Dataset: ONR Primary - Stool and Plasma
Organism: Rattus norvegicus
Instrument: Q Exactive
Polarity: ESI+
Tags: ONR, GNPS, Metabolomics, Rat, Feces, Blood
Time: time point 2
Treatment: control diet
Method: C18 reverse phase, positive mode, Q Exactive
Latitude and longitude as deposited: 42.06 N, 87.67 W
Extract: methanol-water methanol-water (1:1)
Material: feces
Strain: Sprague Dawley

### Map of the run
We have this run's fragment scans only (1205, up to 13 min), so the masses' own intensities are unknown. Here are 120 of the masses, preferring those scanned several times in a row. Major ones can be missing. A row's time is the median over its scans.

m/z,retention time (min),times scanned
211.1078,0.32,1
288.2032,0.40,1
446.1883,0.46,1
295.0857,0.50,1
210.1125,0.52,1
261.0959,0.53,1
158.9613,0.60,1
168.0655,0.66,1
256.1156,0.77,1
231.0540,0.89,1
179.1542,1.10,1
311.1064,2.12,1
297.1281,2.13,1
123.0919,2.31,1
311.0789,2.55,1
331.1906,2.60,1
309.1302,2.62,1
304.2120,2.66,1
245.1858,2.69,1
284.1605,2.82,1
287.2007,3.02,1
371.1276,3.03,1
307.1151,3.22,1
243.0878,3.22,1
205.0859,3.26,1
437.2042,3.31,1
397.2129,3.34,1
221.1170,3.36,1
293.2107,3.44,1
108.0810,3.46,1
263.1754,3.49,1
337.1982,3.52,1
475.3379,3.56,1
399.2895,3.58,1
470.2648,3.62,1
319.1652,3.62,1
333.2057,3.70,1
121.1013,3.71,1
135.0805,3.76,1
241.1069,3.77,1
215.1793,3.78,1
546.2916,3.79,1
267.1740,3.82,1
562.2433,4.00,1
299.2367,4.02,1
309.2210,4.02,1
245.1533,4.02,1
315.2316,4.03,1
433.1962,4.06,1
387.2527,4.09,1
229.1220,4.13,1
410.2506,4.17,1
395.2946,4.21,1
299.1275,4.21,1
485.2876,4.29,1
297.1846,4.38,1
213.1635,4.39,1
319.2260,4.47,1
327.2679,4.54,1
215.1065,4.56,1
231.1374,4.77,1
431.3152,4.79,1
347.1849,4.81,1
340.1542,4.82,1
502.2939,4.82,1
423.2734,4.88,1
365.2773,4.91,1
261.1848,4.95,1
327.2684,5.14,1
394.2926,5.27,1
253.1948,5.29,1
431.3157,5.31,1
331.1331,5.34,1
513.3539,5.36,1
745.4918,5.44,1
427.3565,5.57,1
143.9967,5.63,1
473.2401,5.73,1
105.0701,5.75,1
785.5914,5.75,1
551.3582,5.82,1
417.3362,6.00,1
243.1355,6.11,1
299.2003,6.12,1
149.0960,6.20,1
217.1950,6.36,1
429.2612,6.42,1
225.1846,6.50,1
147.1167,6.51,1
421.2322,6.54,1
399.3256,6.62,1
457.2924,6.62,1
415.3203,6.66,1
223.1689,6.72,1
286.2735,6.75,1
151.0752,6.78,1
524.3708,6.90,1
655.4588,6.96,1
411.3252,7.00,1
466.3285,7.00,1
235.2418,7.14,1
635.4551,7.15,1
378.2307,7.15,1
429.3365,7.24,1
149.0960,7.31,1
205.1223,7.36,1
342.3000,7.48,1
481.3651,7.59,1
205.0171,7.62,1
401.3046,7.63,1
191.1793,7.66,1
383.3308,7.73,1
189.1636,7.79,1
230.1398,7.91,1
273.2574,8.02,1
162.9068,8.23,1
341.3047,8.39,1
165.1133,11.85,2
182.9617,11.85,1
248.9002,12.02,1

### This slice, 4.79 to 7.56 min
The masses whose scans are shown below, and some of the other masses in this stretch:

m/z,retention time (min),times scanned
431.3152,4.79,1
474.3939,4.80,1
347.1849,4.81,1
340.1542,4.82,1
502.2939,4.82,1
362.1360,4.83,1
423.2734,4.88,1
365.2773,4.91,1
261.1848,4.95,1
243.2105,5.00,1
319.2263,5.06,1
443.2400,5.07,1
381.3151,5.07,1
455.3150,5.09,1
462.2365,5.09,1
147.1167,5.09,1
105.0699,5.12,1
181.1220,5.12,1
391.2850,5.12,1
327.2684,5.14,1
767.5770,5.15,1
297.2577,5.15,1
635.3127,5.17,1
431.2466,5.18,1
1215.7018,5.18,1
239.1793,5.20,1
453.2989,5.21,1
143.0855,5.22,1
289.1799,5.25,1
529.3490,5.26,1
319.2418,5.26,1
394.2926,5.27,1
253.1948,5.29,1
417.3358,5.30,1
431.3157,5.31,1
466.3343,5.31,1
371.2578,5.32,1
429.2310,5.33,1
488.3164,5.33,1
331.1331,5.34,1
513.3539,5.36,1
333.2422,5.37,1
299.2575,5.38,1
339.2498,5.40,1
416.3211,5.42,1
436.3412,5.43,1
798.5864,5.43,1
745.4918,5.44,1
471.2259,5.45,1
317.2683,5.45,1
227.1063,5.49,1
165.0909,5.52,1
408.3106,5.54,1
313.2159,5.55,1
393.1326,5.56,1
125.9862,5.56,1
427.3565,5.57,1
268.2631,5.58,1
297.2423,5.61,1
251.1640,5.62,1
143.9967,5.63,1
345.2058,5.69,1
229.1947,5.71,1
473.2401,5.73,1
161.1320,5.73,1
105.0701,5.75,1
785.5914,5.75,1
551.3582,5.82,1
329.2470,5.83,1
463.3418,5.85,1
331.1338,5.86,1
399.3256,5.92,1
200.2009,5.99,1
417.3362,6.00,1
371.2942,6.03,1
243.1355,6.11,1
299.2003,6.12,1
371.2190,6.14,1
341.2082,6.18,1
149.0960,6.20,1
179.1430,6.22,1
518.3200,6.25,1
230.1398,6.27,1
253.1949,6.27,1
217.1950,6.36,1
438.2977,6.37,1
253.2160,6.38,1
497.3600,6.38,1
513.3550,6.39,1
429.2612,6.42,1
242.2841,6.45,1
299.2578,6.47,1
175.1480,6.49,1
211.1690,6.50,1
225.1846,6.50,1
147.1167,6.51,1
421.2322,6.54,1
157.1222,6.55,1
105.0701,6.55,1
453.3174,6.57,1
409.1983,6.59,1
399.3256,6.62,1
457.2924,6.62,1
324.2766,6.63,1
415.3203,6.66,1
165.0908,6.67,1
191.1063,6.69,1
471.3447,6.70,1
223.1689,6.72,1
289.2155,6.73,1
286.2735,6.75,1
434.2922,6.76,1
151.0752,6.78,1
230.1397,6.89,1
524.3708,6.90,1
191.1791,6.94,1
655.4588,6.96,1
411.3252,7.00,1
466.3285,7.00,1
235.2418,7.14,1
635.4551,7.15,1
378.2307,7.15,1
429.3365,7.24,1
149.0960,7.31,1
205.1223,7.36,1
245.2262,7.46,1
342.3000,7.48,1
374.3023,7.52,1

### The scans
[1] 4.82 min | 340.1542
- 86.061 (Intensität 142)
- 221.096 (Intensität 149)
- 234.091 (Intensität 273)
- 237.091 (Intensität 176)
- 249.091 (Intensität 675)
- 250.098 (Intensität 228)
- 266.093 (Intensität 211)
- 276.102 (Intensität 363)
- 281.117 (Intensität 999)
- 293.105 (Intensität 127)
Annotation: Fragments: 281.117 C18H17O3+, 276.102 C18H14NO2+, 249.091 C17H13O2+, 234.091 C16H12NO+. C20H22NO4+; most likely C20H21NO4 as [M+H]+. No structure assigned. Confidence 0.95.
Candidates for C20H21NO4 [M+H]+, with the chance of each: N-Acetylstepharine, COc1cc2c3c(c1OC)C1(C=CC(=O)C=C1)CC3N(C(C)=O)CC2: 11% | COc1c(O)c2c3c(c1OC)-c1ccccc1CC3N(C(C)=O)CC2 (in silico): 4% | COC1=CC=C2C3Cc4ccc(OC)c5c4C2(CCN3C(C)=O)C1O5 (in silico): 3% | not listed: 82%

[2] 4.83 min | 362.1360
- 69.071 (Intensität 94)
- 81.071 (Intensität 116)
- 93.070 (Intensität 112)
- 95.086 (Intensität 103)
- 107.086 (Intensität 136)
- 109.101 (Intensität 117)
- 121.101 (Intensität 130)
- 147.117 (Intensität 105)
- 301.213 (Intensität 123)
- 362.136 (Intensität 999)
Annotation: Appears at about the same time as scan 1, and together they fit one molecule, C20H21NO4, as [M+H]+ there and [M+Na]+ here. The ion is then C20H21NNaO4+.

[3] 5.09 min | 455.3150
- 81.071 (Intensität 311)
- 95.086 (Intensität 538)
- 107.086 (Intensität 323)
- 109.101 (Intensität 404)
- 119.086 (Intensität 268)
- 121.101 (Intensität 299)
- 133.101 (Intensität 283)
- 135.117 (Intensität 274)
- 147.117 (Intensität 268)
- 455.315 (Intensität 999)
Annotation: Assigned product ions: 109.101 C8H13+, 107.086 C8H11+, 95.086 C7H11+, 81.071 C6H9+. The ion is C29H43O4+. Confidence 1.00.

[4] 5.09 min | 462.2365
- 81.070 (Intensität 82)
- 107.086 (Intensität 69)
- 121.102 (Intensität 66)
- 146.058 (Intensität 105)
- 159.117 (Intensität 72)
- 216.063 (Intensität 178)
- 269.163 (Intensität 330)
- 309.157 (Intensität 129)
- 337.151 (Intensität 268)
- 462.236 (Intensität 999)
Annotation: Fragments with one fitting formula: 159.117 C12H15+, 121.102 C9H13+, 107.086 C8H11+, 81.070 C6H9+. No confident formula. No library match.

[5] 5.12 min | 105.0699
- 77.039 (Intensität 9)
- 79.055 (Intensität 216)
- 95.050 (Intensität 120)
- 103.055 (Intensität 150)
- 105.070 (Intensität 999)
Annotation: Peaks explained: 79.055 C6H7+, 77.039 C6H5+. The ion is C8H9+.

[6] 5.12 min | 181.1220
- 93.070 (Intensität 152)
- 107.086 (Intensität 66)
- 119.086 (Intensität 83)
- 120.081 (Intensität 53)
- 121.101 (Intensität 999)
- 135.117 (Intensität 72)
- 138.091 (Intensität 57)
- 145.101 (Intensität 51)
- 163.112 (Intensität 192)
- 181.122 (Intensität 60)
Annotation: Losses from the precursor: H2O to 163.112, C2H4O2 to 121.101. Assigned product ions: 163.112 C11H15O+, 121.101 C9H13+, 93.070 C7H9+. C11H17O2+; most likely C11H16O2 as [M+H]+. No structure assigned. Confidence 0.90.

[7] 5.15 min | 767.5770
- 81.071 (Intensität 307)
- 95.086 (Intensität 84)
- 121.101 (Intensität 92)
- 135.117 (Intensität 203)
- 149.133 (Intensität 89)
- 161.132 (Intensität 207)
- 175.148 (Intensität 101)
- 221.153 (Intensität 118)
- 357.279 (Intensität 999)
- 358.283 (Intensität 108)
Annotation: Fragments with one fitting formula: 161.132 C12H17+, 149.133 C11H17+, 135.117 C10H15+, 121.101 C9H13+, 81.071 C6H9+. No confident formula. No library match.

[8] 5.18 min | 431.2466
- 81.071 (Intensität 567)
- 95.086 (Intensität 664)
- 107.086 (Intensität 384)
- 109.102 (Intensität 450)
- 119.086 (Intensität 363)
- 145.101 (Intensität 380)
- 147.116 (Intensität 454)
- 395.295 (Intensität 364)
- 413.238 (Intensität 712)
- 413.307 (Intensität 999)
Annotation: Losses from the precursor: H2O to 413.238. Fragments with one fitting formula: 145.101 C11H13+, 119.086 C9H11+, 109.102 C8H13+, 107.086 C8H11+, 95.086 C7H11+. No confident formula. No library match.

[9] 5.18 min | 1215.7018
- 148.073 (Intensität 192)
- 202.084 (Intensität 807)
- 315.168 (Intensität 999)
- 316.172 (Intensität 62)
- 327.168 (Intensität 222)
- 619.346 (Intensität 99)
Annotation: Tentative composition C66H96N8NaO12+. Confidence 0.88.

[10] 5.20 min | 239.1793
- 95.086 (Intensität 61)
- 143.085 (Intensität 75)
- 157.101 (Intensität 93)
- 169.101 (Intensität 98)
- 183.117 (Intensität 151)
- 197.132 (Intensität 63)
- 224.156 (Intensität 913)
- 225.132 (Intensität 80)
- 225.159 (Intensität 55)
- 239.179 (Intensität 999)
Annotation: Assigned ions: 183.117 C14H15+, 169.101 C13H13+, 157.101 C12H13+, 143.085 C11H11+. Tentative composition C18H23+. Confidence 0.78.

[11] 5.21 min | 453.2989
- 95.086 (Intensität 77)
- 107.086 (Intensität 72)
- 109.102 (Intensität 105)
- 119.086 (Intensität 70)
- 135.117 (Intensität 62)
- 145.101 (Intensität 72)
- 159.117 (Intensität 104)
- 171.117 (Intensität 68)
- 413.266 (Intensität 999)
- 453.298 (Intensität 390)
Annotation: Tentative composition C27H42NaO4+. Another ion of the same compound would help confirm this. Confidence 0.68.

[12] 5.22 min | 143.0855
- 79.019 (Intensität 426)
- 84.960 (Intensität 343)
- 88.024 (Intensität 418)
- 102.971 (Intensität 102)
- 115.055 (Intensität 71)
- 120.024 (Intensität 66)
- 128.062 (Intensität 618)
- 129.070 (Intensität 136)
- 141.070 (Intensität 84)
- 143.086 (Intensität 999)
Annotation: Losses from the precursor: C2H4 to 115.055. The ion is C11H11+. Possibly formed in the source.

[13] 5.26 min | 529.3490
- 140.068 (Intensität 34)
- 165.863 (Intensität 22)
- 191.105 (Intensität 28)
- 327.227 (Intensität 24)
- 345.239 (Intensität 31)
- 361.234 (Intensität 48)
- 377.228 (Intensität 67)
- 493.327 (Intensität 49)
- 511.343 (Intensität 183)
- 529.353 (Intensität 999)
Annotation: Tentative composition C30H50NaO6+. This scan alone may not settle the call.

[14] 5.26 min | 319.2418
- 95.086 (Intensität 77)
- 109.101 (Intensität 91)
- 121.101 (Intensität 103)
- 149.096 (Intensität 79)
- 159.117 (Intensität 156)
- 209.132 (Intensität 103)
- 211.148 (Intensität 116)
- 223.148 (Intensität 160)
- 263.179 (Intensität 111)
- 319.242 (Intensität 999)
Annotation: Losses from the precursor: C4H8 to 263.179. Peaks explained: 263.179 C20H23+, 223.148 C17H19+, 211.148 C16H19+, 159.117 C12H15+. Tentative composition C24H31+. Confidence 0.77.

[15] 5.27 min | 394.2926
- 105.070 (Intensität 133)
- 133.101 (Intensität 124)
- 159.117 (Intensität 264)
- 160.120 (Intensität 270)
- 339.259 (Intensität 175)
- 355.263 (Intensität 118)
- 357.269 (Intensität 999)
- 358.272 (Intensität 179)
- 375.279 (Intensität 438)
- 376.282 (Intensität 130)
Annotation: Fragments with one fitting formula: 159.117 C12H15+, 133.101 C10H13+, 105.070 C8H9+. No confident formula. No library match.

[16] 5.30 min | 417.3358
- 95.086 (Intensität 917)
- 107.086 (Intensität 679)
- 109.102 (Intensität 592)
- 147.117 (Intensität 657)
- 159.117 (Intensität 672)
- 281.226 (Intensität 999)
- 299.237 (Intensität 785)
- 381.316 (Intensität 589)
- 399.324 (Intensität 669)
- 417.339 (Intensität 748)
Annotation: Losses from the precursor: 2 H2O to 381.316. Assigned ions: 299.237 C21H31O+, 95.086 C7H11+. C27H45O3+; most likely C27H44O3 as [M+H]+. No structure assigned. Confidence 0.82.
Candidates for C27H44O3 [M+H]+, with the chance of each: CC(C)CC(=O)CC(C)C1CCC2C3CC=C4C(O)C(O)CCC4(C)C3CCC12C: 17% | CC(C)CC(=O)CC(C)(O)C1CCC2C3CC=C4CC(O)CCC4(C)C3CCC21C: 10% | not listed: 73%

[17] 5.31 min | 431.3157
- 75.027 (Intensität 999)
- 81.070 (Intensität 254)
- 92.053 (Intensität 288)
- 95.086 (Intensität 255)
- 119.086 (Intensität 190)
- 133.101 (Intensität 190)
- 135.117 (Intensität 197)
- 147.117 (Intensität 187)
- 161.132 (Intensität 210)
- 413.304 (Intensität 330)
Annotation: Assigned product ions: 161.132 C12H17+, 135.117 C10H15+, 133.101 C10H13+, 119.086 C9H11+, 95.086 C7H11+, 81.070 C6H9+. Tentative composition C27H43O4+. Confidence 0.78.
Candidates for C27H46O6 [M+H-2H2O]+, with the chance of each: CC(CCC(=O)OCC(O)CO)C1CCC2C3C(O)CC4CC(O)CCC4(C)C3CCC12C (in silico): 6% | CC(CCC(=O)OCC(O)CO)C1CCC2C3CC(O)C4CC(O)CCC4(C)C3CCC12C (in silico): 4% | not listed: 90%

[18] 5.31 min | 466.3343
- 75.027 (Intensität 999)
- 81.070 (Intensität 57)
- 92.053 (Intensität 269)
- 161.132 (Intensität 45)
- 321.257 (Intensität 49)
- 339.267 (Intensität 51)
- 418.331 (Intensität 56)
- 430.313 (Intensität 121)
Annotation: Peaks explained: 430.313 C27H44NOS+, 92.053 C3H10NS+, 75.027 C3H7S+. C27H48NO3S+; most likely C27H47NO3S as [M+H]+. No structure assigned. Confidence 0.83. Likely class: Steroids and steroid derivatives.
Candidates for C27H47NO3S [M+H]+, with the chance of each: CSCCNC(=O)CCC(C)C1CCC2C3CCC4CC(O)CCC4(C)C3CC(O)C12C: 16% | CSCCNC(=O)CCC(C)C1CCC2C3C(O)CC4CC(O)CCC4(C)C3CCC12C: 11% | CSCCNC(=O)CCC(C)C1CCC2C3CC(O)C4CC(O)CCC4(C)C3CCC12C (in silico): 3% | not listed: 70%

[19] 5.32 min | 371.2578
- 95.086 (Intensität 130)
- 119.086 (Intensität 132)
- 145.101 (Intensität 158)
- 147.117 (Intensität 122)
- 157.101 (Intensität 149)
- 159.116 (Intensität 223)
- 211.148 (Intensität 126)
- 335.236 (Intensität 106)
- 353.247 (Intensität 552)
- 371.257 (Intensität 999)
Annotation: Losses from the precursor: H2O to 353.247. Assigned ions: 353.247 C24H33O2+, 159.116 C12H15+, 157.101 C12H13+, 145.101 C11H13+, 119.086 C9H11+, 95.086 C7H11+. C24H35O3+; most likely C24H38O5 as [M+H-2H2O]+. No structure assigned. Confidence 0.77. Likely class: Steroids and steroid derivatives.
Candidates for C24H38O5 [M+H-2H2O]+, with the chance of each: CC(CCC(=O)O)C1CCC2C3C(=CC(O)C12C)C1(C)CCC(O)CC1CC3O: 12% | CC(CCC(=O)O)C1CCC2C3C(=O)C(O)C4CC(O)CCC4(C)C3CCC12C: 10% | CC(CCC(=O)O)C1CCC2C3C(O)C=C4CC(O)CCC4(C)C3C(O)CC12C: 3% | not listed: 75%

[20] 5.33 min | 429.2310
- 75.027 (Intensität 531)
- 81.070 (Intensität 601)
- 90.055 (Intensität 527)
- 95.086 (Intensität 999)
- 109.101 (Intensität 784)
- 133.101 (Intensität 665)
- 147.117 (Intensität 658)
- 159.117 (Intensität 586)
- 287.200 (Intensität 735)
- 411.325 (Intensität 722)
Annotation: Fragments with one fitting formula: 147.117 C11H15+, 133.101 C10H13+, 109.101 C8H13+, 95.086 C7H11+, 81.070 C6H9+. No confident formula. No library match.

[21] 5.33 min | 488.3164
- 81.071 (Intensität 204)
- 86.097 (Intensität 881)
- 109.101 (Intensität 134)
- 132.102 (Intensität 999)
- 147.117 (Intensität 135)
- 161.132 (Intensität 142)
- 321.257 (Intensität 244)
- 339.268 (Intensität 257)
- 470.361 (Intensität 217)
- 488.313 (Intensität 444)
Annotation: Elutes with scan 18, and the two masses fit one molecule, C27H47NO3S, as [M+H]+ there and [M+Na]+ here. [M+Na]+ of C27H47NO3S; a weak lead is CSCCNC(=O)CCC(C)C1CCC2C3CCC4CC(O)CCC4(C)C3CC(O)C12C or something close to it. Another ion of the same compound would help confirm this. Confidence 0.51.

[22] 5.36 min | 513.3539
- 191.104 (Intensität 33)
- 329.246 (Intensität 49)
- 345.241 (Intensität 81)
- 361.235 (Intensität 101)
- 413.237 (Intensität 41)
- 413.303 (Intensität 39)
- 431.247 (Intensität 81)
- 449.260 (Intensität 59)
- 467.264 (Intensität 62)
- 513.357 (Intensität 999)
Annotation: Fragment formulas: 361.235 C20H34NaO4+, 345.241 C20H34NaO3+, 329.246 C20H34NaO2+. C30H50NaO5+; most likely C30H50O5 as [M+Na]+. No structure assigned. Confidence 0.75.

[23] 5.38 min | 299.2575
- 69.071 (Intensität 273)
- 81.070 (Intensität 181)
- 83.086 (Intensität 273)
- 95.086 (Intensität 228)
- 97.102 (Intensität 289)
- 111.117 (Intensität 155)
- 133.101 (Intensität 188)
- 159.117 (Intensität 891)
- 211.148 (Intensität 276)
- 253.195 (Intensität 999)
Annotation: Assigned ions: 159.117 C12H15+, 97.102 C7H13+. Tentative composition C18H35O3+. Confidence 0.89.
Candidates for C18H34O3 [M+H]+, with the chance of each: FA 18:1+1O, CCCCCCCCC1OC1CCCCCCCC(=O)O: 7% | not listed: 93%

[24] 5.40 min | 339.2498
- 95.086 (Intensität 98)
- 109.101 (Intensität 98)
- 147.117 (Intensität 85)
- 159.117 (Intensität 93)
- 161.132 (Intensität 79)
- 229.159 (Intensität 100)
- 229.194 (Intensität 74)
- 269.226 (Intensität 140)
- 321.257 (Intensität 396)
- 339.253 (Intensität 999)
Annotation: Fragments with one fitting formula: 109.101 C8H13+, 95.086 C7H11+. No confident formula. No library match.

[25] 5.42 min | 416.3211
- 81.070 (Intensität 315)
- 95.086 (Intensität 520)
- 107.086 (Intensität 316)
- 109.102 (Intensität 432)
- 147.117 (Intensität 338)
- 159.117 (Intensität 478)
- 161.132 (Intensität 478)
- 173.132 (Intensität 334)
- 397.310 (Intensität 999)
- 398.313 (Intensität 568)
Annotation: Fragments with one fitting formula: 161.132 C12H17+, 159.117 C12H15+, 147.117 C11H15+, 109.102 C8H13+, 95.086 C7H11+. No confident formula. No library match.

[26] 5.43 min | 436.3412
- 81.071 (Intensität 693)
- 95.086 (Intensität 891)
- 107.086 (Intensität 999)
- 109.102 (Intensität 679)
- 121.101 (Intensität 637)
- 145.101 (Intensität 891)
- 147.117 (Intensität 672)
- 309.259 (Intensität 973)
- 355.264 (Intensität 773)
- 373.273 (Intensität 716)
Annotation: Peaks explained: 373.273 C24H37O3+, 355.264 C24H35O2+, 309.259 C23H33+, 145.101 C11H13+, 107.086 C8H11+, 95.086 C7H11+. C26H46NO4+; most likely C26H42O4 as [M+NH4]+. No structure assigned. Confidence 0.85. Likely class: Steroids and steroid derivatives.
Candidates for C26H42O4 [M+NH4]+, with the chance of each: CCOC(=O)CCC(C)C1CCC2C3CCC4CC(O)CCC4(C)C3CC(=O)C12C (in silico): 17% | Maxacalcitol, C=C1C(=CC=C2CCCC3(C)C2CCC3C(C)OCCC(C)(C)O)CC(O)CC1O: 12% | CCC1C(=O)C2C3CCC(C(C)CCC(=O)O)C3(C)CCC2C2(C)CCC(O)CC12: 4% | not listed: 67%

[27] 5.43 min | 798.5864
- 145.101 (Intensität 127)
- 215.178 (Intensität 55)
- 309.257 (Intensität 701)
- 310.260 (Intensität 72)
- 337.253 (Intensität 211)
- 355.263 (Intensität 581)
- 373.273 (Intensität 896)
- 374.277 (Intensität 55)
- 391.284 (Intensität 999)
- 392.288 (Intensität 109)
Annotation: Tentative composition C48H80NO8+. Another ion of the same compound would help confirm this. Confidence 0.86.

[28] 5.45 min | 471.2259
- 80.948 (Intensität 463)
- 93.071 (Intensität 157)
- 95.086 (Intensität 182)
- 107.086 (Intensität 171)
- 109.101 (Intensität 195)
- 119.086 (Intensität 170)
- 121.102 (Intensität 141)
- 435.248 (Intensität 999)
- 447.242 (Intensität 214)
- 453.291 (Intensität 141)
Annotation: Fragments with one fitting formula: 121.102 C9H13+, 119.086 C9H11+, 109.101 C8H13+, 107.086 C8H11+, 95.086 C7H11+. No confident formula. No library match.

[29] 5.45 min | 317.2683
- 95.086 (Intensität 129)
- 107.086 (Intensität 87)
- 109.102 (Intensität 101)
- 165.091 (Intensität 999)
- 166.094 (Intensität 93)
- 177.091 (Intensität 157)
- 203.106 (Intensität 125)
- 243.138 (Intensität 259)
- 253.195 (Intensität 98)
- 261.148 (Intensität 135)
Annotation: Peaks explained: 109.102 C8H13+, 95.086 C7H11+. C18H37O4+; most likely C18H36O4 as [M+H]+. No structure assigned.

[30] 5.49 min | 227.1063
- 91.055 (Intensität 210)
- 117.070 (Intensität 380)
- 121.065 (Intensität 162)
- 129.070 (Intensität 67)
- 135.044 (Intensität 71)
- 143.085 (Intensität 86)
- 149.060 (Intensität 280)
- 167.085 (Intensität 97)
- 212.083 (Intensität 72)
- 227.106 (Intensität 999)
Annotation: Losses from the precursor: C2H4O2 to 167.085, C6H6 to 149.060. Assigned ions: 149.060 C9H9O2+, 117.070 C9H9+. Tentatively Pinosylvin methyl ether, COc1cc(O)cc(C=Cc2ccccc2)c1 (C15H14O2, [M+H]+). Confidence 0.65. Likely class: Stilbenes.
Candidates for C15H14O2 [M+H]+, with the chance of each: Pinosylvin methyl ether, COc1cc(O)cc(C=Cc2ccccc2)c1: 65% | C=C1C(OC)=CC(=O)C1C=Cc1ccccc1: 4% | 5-methoxy-2-[(E)-2-phenylethenyl]phenol, COc1ccc(C=Cc2ccccc2)c(O)c1: 3% | not listed: 28%

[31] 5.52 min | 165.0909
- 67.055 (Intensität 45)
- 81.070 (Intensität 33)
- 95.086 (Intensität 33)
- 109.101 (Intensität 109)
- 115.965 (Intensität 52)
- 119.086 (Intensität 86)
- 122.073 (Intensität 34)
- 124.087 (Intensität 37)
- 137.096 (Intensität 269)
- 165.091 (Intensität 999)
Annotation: Losses from the precursor: CO to 137.096, CH2O2 to 119.086. Assigned product ions: 137.096 C9H13O+, 119.086 C9H11+, 109.101 C8H13+, 67.055 C5H7+. C10H13O2+; most likely C10H12O2 as [M+H]+. No structure assigned. Confidence 0.83.
Candidates for C10H12O2 [M+H]+, with the chance of each: Duroquinone, CC1=C(C)C(=O)C(C)=C(C)C1=O: 46% | not listed: 54%

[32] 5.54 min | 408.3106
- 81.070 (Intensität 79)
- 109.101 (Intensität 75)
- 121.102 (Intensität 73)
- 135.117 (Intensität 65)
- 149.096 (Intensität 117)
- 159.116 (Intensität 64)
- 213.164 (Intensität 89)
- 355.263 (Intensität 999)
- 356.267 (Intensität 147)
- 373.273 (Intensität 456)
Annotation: Peaks explained: 355.263 C24H35O2+, 149.096 C10H13O+. C24H42NO4+; most likely C24H38O4 as [M+NH4]+. No structure assigned. Confidence 0.95. Likely class: Steroids and steroid derivatives.

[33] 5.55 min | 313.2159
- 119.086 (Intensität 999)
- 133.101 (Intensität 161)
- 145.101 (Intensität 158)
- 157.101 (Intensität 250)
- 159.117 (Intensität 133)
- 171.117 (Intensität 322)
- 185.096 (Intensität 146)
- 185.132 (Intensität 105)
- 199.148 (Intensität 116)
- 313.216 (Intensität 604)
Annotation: Fragments: 185.096 C13H13O+, 171.117 C13H15+, 157.101 C12H13+, 145.101 C11H13+, 133.101 C10H13+, 119.086 C9H11+. Tentative composition C21H29O2+. Confidence 0.81.

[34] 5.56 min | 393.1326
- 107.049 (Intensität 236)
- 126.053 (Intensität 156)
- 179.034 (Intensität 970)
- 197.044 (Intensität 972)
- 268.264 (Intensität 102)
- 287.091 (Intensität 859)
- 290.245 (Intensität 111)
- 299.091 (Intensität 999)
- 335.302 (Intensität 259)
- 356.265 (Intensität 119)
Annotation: Fragments: 299.091 C17H15O5+, 197.044 C9H9O5+, 179.034 C9H7O4+. C23H21O6+; most likely C23H20O6 as [M+H]+. No structure assigned. Confidence 0.97. Likely class: Diarylheptanoids.
Candidates for C23H20O6 [M+H]+, with the chance of each: COc1cc(O)c(Cc2ccccc2O)c(O)c1C(=O)C=Cc1ccc(O)cc1: 17% | methylphelligrin A, COc1cc2c(c(O)c1Cc1ccccc1O)C(=O)CC(c1ccc(O)cc1)O2: 14% | Methylphelligrin B, COc1cc(O)c2c(c1Cc1ccccc1O)OC(c1ccc(O)cc1)CC2=O: 11% | COc1cc(O)c(Cc2ccccc2O)c2c1C(=O)CC(c1ccc(O)cc1)O2 (in silico): 10% | not listed: 48%

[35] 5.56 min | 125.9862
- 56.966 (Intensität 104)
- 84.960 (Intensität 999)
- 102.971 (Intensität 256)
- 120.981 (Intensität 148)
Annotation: Reads as calcium adduct ion (CaC3H4NO2+). Confidence 0.65.

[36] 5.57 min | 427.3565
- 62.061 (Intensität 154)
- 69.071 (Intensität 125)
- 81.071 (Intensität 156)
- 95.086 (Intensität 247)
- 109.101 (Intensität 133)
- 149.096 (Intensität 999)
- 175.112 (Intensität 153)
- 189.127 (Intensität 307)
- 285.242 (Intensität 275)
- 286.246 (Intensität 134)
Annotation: C29H47O2+; most likely C29H46O2 as [M+H]+. No structure assigned. Confidence 0.78.
Candidates for C29H46O2 [M+H]+, with the chance of each: CC(C)=CCCC(C)=CCCC(C)CCCC1(C)CCc2c(C)c(O)c(C)c(C)c2O1: 14% | CC(=CCCC1(C)CCc2c(C)cc(C)c(C)c2O1)CCC=C(C)CCCC(C)CO (in silico): 9% | not listed: 77%

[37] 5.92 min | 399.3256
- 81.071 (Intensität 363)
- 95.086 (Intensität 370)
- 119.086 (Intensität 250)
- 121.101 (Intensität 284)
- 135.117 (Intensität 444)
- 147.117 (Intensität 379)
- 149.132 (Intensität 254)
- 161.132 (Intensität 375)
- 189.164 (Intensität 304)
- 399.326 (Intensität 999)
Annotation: Fragments: 161.132 C12H17+, 147.117 C11H15+, 135.117 C10H15+, 95.086 C7H11+. C27H43O2+; most likely C27H46O4 as [M+H-2H2O]+. No structure assigned. Confidence 0.73.
Candidates, with the chance of each: 3beta,7beta-Dihydroxy-5beta-cholestan-26-oic acid, CC(CCCC(C)C1CCC2C3C(O)CC4CC(O)CCC4(C)C3CCC12C)C(=O)O as [M+H-2H2O]+: 21% | 3-hydroxy-5-cholestenoic acid, CC(CCCC(C)C1CCC2C3CC=C4CC(O)CCC4(C)C3CCC12C)C(=O)O as [M+H-H2O]+: 20% | not listed: 59%

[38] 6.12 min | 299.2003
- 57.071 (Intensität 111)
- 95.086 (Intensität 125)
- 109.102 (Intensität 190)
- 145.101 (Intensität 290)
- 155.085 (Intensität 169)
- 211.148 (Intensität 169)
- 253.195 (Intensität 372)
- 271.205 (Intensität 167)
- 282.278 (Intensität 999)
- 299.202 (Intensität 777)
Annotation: Losses from the precursor: CO to 271.205, CH2O2 to 253.195. The ion is C20H27O2+. Confidence 1.00.
Candidates for C20H28O3 [M+H-H2O]+, with the chance of each: CC(C)c1ccc2c(c1)C(O)CC1C(C)(C(=O)O)CCCC21C: 15% | CC(C)(O)c1ccc2c(c1)CCC1C(C)(C(=O)O)CCCC21C: 13% | not listed: 72%

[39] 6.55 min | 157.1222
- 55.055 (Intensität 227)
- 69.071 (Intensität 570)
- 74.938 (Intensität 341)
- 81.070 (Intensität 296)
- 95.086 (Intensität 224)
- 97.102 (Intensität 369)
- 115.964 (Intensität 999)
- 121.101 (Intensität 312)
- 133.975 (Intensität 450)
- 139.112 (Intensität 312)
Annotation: Losses from the precursor: H2O to 139.112, 2 H2O to 121.101, C2H4O2 to 97.102. Fragment formulas: 139.112 C9H15O+, 121.101 C9H13+, 97.102 C7H13+, 69.071 C5H9+. C9H17O2+; most likely C9H16O2 as [M+H]+. No structure assigned. Confidence 0.88.
Candidates for C9H16O2 [M+H]+, with the chance of each: Delta-nonalactone, CCCCC1CCCC(=O)O1: 10% | Allyl hexanoate, C=CCOC(=O)CCCCC: 8% | Hept-trans-2-en-1-yl acetate, CCCCC=CCOC(C)=O: 6% | 8-ethyloxocan-2-one, CCC1CCCCCC(=O)O1: 6% | -Nonanolactone, CCCCCC1CCC(=O)O1: 5% | not listed: 65%

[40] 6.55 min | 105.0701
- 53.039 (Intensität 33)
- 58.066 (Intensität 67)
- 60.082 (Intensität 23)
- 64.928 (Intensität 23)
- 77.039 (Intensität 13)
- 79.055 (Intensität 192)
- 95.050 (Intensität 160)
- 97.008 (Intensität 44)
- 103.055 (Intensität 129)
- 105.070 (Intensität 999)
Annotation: Assigned product ions: 79.055 C6H7+, 77.039 C6H5+, 53.039 C4H5+. The ion is C8H9+.

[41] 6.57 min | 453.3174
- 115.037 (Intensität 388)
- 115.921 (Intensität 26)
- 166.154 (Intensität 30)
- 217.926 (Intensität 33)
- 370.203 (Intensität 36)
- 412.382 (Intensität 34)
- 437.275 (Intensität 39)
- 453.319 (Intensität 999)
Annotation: C24H46NaO6+; most likely C24H46O6 as [M+Na]+. No structure assigned. This scan alone may not settle the call. Confidence 0.92.

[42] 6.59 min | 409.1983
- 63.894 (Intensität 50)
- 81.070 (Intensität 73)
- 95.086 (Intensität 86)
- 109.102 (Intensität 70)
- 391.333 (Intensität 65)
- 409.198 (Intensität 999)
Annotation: Fragment formulas: 109.102 C8H13+, 95.086 C7H11+, 81.070 C6H9+. Tentative composition C23H30NaO5+. Confidence 0.68.
Candidates for C23H30O5 [M+Na]+, with the chance of each: Stachybotrane A, CC1CCC2C(C)(C)C(O)CCC2(C)C12Cc1c(O)cc3c(c1O2)COC3=O: 27% | CC(C)CC(=O)c1c(O)c(C=O)c2c(c1O)CC1CC3C(CC1(C)O2)C3(C)C: 5% | CC(C)CC(=O)c1c(O)c(C=O)c2c(c1O)CC1CCC3C(C3(C)C)C1(C)O2: 4% | not listed: 64%

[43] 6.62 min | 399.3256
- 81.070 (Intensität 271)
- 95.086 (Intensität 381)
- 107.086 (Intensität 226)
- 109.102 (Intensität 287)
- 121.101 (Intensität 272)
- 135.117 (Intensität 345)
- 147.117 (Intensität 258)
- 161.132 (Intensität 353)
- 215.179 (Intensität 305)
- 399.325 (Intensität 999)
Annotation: C27H43O2+; most likely C27H46O4 as [M+H-2H2O]+. No structure assigned. Confidence 0.74. Likely class: Steroids and steroid derivatives.
Candidates, with the chance of each: 3beta,7beta-Dihydroxy-5beta-cholestan-26-oic acid, CC(CCCC(C)C1CCC2C3C(O)CC4CC(O)CCC4(C)C3CCC12C)C(=O)O as [M+H-2H2O]+: 21% | 3-hydroxy-5-cholestenoic acid, CC(CCCC(C)C1CCC2C3CC=C4CC(O)CCC4(C)C3CCC12C)C(=O)O as [M+H-H2O]+: 20% | not listed: 59%

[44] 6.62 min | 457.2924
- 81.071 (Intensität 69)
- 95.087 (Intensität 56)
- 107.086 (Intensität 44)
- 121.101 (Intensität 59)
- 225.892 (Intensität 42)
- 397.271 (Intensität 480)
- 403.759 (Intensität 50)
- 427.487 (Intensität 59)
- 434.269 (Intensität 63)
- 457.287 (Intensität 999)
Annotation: Fragments with one fitting formula: 121.101 C9H13+, 107.086 C8H11+. No confident formula. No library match.

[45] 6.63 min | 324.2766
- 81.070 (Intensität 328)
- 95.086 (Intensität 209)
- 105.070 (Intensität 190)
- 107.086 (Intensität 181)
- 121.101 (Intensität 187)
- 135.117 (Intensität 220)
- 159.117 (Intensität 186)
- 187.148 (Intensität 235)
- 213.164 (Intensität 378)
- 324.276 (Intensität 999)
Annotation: The ion is C24H35+. What was isolated is the M+1 isotope of that ion. Confidence 0.92.

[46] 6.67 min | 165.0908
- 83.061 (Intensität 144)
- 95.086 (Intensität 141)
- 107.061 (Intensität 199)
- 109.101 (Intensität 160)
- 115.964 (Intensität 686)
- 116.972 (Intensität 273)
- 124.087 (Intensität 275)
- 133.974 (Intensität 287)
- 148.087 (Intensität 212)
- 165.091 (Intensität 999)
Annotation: Assigned product ions: 109.101 C8H13+, 95.086 C7H11+. Tentative composition C10H13O2+.

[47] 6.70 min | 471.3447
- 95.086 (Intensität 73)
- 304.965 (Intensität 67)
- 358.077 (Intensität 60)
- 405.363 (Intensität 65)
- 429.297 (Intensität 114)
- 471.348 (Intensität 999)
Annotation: Tentative composition C28H48NaO4+.

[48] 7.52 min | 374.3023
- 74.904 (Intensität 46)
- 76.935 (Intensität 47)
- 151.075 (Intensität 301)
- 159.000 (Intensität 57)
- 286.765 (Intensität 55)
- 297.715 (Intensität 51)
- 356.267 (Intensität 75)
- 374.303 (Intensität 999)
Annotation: Tentative composition C22H41NNaO2+. Another ion of the same compound would help confirm this.

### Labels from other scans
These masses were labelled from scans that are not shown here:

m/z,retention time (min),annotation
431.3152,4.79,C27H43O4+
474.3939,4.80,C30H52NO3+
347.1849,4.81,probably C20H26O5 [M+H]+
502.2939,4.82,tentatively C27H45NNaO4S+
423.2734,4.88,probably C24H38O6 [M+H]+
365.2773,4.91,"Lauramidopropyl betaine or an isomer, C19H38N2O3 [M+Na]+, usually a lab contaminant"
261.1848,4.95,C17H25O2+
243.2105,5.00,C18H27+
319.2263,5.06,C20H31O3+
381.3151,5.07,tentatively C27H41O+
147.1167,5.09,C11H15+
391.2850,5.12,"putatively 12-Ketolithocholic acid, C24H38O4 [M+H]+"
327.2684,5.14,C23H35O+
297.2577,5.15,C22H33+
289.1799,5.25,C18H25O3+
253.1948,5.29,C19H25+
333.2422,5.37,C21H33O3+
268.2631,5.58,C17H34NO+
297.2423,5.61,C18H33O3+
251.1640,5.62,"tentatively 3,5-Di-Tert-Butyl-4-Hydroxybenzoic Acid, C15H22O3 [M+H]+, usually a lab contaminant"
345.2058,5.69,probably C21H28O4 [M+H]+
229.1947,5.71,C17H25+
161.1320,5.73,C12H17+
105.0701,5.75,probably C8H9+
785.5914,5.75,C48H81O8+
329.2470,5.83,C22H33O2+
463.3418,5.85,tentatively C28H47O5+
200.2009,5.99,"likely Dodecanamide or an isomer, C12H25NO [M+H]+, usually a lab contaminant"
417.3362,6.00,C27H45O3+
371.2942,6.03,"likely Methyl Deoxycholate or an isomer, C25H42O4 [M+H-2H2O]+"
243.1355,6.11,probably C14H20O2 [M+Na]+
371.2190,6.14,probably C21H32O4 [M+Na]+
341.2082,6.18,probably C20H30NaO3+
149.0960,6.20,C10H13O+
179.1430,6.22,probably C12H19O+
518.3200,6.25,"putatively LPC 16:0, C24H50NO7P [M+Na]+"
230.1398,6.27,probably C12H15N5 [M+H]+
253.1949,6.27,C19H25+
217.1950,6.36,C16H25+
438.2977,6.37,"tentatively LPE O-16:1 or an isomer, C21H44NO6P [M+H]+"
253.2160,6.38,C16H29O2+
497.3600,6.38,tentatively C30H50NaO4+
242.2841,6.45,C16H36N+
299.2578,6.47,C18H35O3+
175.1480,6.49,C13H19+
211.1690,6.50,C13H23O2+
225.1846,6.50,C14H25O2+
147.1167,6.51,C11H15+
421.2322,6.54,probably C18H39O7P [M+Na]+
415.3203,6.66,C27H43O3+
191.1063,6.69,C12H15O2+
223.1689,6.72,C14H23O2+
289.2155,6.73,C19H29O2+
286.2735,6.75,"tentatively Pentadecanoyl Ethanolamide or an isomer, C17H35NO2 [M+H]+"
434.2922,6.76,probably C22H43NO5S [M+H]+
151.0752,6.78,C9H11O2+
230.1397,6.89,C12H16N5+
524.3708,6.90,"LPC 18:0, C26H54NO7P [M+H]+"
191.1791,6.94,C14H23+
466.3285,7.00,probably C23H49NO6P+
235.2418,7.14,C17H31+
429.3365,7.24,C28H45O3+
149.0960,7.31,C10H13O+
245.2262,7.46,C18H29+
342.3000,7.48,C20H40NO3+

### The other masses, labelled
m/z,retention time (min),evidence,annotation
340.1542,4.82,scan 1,probably C20H21NO4 [M+H]+
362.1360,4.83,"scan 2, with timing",probably [M+Na]+ of the molecule that gives 340.1542 (C20H21NO4)
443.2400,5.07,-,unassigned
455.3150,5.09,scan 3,C29H43O4+
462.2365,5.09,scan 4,unassigned
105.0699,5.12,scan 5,probably C8H9+
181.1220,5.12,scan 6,probably C11H16O2 [M+H]+
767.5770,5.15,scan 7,unassigned
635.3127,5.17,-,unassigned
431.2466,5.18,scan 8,unassigned
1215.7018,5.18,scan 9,tentatively C66H96N8NaO12+
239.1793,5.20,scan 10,tentatively C18H23+
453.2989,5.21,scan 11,tentatively C27H42NaO4+
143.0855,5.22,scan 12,probably C11H11+
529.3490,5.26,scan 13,tentatively C30H50NaO6+
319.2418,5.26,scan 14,tentatively C24H31+
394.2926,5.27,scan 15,unassigned
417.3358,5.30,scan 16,probably C27H44O3 [M+H]+
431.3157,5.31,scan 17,tentatively C27H43O4+
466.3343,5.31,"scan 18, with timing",probably [M+H]+ of the molecule that gives 488.3164 (C27H47NO3S)
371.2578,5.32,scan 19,probably C24H38O5 [M+H-2H2O]+
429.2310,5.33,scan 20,unassigned
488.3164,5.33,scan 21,"tentatively CSCCNC(=O)CCC(C)C1CCC2C3CCC4CC(O)CCC4(C)C3CC(O)C12C or an isomer, C27H47NO3S [M+Na]+"
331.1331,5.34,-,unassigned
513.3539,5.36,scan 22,probably C30H50O5 [M+Na]+
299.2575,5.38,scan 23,tentatively C18H35O3+
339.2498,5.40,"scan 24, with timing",probably [M+Na]+ of the molecule that gives 317.2683 (C18H36O4)
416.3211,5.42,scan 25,unassigned
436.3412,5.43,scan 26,probably C26H42O4 [M+NH4]+
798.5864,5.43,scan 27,tentatively C48H80NO8+
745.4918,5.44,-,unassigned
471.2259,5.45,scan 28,unassigned
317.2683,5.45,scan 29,probably C18H36O4 [M+H]+
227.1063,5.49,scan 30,"tentatively Pinosylvin methyl ether, C15H14O2 [M+H]+"
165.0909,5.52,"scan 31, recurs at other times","probably C10H12O2 [M+H]+ (perhaps background, or a peak's tail)"
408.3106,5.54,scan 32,probably C24H38O4 [M+NH4]+
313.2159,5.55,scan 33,tentatively C21H29O2+
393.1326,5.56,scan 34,probably C23H20O6 [M+H]+
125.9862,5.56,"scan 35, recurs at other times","probably a calcium adduct ion (perhaps background, or a peak's tail)"
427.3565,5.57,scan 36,probably C29H46O2 [M+H]+
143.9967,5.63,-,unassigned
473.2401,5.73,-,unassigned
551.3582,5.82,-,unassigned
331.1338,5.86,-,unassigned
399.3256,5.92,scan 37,probably C27H46O4 [M+H-2H2O]+
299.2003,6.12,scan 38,C20H27O2+
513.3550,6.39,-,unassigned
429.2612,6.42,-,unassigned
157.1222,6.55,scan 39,probably C9H16O2 [M+H]+
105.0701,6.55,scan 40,probably C8H9+
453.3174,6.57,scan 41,probably C24H46O6 [M+Na]+
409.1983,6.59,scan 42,tentatively C23H30NaO5+
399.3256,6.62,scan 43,probably C27H46O4 [M+H-2H2O]+
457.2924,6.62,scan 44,unassigned
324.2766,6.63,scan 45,perhaps an isotope peak of C24H35+
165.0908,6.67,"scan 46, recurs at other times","tentatively C10H13O2+ (perhaps background, or a peak's tail)"
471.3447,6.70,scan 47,tentatively C28H48NaO4+
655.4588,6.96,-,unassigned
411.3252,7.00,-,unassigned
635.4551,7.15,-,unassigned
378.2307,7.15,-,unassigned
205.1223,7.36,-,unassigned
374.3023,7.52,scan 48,tentatively C22H41NNaO2+

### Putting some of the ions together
- At 4.82 min, 2 masses probably come from one molecule, C20H21NO4: 340.1542 [M+H]+ and 362.1360 [M+Na]+.
- At 5.33 min, 2 masses probably come from one molecule, tentatively CSCCNC(=O)CCC(C)C1CCC2C3CCC4CC(O)CCC4(C)C3CC(O)C12C or an isomer (C27H47NO3S): 488.3164 [M+Na]+ and 466.3343 [M+H]+.
- At 5.45 min, 2 masses probably come from one molecule, C18H36O4: 317.2683 [M+H]+ and 339.2498 [M+Na]+.